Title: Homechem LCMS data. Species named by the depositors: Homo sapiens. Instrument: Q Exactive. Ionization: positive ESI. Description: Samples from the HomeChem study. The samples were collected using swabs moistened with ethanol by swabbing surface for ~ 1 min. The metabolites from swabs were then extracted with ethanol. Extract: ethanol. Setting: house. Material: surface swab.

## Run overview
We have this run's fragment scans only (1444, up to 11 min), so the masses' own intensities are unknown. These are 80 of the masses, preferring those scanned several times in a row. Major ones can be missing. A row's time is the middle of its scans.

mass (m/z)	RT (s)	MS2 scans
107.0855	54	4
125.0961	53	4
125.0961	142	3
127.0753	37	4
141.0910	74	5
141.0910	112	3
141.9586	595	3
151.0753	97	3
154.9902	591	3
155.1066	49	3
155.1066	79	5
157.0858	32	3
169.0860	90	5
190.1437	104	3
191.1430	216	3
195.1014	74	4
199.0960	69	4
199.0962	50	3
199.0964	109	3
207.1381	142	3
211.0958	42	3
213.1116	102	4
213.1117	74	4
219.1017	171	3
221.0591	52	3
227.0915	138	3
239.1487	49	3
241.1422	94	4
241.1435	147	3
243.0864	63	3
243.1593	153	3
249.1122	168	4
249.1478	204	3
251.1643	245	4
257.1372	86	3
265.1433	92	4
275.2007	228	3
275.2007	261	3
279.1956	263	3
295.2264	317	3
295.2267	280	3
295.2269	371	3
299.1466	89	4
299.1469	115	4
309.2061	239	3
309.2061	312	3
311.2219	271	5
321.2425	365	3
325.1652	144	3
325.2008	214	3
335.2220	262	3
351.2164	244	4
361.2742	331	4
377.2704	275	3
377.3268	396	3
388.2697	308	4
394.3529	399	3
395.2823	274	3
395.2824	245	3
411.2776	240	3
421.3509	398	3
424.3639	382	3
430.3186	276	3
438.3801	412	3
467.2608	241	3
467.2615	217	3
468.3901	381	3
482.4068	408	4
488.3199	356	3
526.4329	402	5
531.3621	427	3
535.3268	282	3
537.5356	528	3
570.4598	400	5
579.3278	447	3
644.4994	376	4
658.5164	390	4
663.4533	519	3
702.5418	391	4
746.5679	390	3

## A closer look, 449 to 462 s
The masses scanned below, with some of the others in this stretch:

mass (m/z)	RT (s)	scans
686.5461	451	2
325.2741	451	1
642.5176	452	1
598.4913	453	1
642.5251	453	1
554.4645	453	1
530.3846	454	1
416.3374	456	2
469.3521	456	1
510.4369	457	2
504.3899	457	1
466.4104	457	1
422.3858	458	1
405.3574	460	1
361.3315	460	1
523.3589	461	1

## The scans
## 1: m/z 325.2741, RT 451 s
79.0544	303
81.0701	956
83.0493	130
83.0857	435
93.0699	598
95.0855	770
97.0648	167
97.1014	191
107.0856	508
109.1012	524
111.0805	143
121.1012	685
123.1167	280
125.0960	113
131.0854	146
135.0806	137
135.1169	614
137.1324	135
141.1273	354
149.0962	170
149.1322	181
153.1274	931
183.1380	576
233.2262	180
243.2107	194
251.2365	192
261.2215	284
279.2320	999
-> Fragments: 279.2320 C18H31O2+, 81.0701 C6H9+. Ion C20H37O3+, likely [M+H]+ of C20H36O3; structure open. Class: Fatty Acyls.

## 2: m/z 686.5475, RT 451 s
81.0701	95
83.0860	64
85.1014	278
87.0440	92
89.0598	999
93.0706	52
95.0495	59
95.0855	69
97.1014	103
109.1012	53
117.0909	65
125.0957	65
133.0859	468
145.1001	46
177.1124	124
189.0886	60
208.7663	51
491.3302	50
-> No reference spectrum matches. Formula: undetermined. Low-mass fragments fit 133.0859 C6H13O3+, 97.1014 C7H13+, 89.0598 C4H9O2+, 85.1014 C6H13+, 81.0701 C6H9+. Often a marker: 133.0859 (polyethylene glycol unit), 89.0598 (polyethylene glycol unit); isomers are possible.

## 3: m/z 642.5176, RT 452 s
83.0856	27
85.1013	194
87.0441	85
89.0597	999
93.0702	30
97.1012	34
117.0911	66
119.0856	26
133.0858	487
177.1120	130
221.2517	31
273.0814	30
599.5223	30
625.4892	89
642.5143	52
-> Ion C33H72NO10+, likely [M+NH4]+ of C33H68O10; structure open. This scan alone may not settle the call.
Possible structures for C33H68O10 [M+NH4]+ (probability):
- CCCCCCCCCCCCCCCOCCOCCOCCOCCOCCOCCOCCOCCOCCO 0.37
- none of these 0.63

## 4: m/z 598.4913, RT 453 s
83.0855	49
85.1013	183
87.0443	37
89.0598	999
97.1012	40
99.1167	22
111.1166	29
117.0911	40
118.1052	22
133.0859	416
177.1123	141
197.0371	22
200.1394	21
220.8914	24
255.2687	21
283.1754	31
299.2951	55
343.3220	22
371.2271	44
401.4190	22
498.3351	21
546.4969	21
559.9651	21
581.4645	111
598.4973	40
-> Assigned ions: 581.4645 C31H65O9+, 85.1013 C6H13+. Tentatively CCCCCCCCCCCCCCCOCCOCCOCCOCCOCCOCCOCCOCCO or a related isomer (C31H64O9, [M+NH4]+). Class: Organooxygen compounds.

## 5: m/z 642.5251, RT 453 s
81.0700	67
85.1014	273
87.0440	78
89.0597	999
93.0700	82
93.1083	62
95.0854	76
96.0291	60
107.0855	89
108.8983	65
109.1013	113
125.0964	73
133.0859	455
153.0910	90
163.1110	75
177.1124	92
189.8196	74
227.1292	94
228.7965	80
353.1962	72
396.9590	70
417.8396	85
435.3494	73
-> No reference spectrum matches. Formula: undetermined. Low-mass fragments fit 133.0859 C6H13O3+, 109.1013 C8H13+, 107.0855 C8H11+, 89.0597 C4H9O2+, 85.1014 C6H13+. Often a marker: 133.0859 (polyethylene glycol unit), 89.0597 (polyethylene glycol unit); isomers are possible.

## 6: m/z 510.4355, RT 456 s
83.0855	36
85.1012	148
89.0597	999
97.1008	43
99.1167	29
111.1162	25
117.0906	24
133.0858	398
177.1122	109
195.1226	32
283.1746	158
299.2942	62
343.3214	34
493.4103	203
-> Tentatively CCCCCCCCCCCCCCCOCCOCCOCCOCCOCCOCCO or a related isomer (C27H56O7, [M+NH4]+). Class: Organooxygen compounds.

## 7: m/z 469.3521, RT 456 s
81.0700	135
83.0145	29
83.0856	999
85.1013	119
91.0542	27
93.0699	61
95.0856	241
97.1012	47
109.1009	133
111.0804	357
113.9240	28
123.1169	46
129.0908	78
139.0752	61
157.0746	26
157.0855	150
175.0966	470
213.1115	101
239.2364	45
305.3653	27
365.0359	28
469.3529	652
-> Fragment formulas: 175.0966 C8H15O4+, 157.0855 C8H13O3+, 111.0804 C7H11O+, 95.0856 C7H11+, 83.0856 C6H11+, 81.0700 C6H9+. Ion formula probably C27H49O6+.

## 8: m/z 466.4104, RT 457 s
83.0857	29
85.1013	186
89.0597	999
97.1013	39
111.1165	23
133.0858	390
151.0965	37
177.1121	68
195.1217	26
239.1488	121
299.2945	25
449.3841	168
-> Peaks explained: 449.3841 C25H53O6+, 239.1488 C10H23O6+, 85.1013 C6H13+. Tentatively CCCCCCCCCCCCCCCOCCOCCOCCOCCOCCO or a related isomer (C25H52O6, [M+NH4]+). Class: Organooxygen compounds.

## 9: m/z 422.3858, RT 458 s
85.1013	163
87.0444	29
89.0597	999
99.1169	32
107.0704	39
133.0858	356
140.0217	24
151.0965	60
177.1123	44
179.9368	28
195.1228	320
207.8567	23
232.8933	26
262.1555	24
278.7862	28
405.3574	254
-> Assigned product ions: 405.3574 C23H49O5+, 195.1228 C8H19O5+, 151.0965 C6H15O4+, 85.1013 C6H13+. Tentatively 2-[2-[2-(2-pentadecoxyethoxy)ethoxy]ethoxy]ethanol, CCCCCCCCCCCCCCCOCCOCCOCCOCCO or a related isomer (C23H48O5, [M+NH4]+). Class: Organooxygen compounds.

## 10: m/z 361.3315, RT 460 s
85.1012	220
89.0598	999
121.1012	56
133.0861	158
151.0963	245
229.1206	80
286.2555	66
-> [M+H]+ of C21H44O4; probably 2-[2-(2-pentadecoxyethoxy)ethoxy]ethanol, CCCCCCCCCCCCCCCOCCOCCOCCO or a near isomer. Class: Organooxygen compounds.

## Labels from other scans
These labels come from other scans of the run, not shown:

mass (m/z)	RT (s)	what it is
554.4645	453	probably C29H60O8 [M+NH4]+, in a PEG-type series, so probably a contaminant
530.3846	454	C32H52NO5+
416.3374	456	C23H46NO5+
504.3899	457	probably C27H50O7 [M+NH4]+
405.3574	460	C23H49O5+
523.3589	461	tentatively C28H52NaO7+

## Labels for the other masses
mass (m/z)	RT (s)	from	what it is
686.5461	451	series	probably an ethoxylated polymer, one of a series with steps of C2H4O
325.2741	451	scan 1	probably C20H36O3 [M+H]+
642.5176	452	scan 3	probably C33H68O10 [M+NH4]+, in a PEG-type series, so probably a contaminant
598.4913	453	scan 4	tentatively CCCCCCCCCCCCCCCOCCOCCOCCOCCOCCOCCOCCOCCO or an isomer, C31H64O9 [M+NH4]+, usually a lab contaminant
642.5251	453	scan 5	unknown
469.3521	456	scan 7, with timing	probably [M+H-H2O]+ of the molecule that gives 504.3899 (C27H50O7)
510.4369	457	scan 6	tentatively CCCCCCCCCCCCCCCOCCOCCOCCOCCOCCOCCO or an isomer, C27H56O7 [M+NH4]+, usually a lab contaminant
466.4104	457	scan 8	tentatively CCCCCCCCCCCCCCCOCCOCCOCCOCCOCCO or an isomer, C25H52O6 [M+NH4]+, usually a lab contaminant
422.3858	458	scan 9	tentatively 2-[2-[2-(2-pentadecoxyethoxy)ethoxy]ethoxy]ethanol or an isomer, C23H48O5 [M+NH4]+, usually a lab contaminant
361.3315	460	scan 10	likely 2-[2-(2-pentadecoxyethoxy)ethoxy]ethanol or an isomer, C21H44O4 [M+H]+, usually a lab contaminant

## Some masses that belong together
- At 457 s, 2 masses probably come from one molecule, C27H50O7: 504.3899 [M+NH4]+ and 469.3521 [M+H-H2O]+.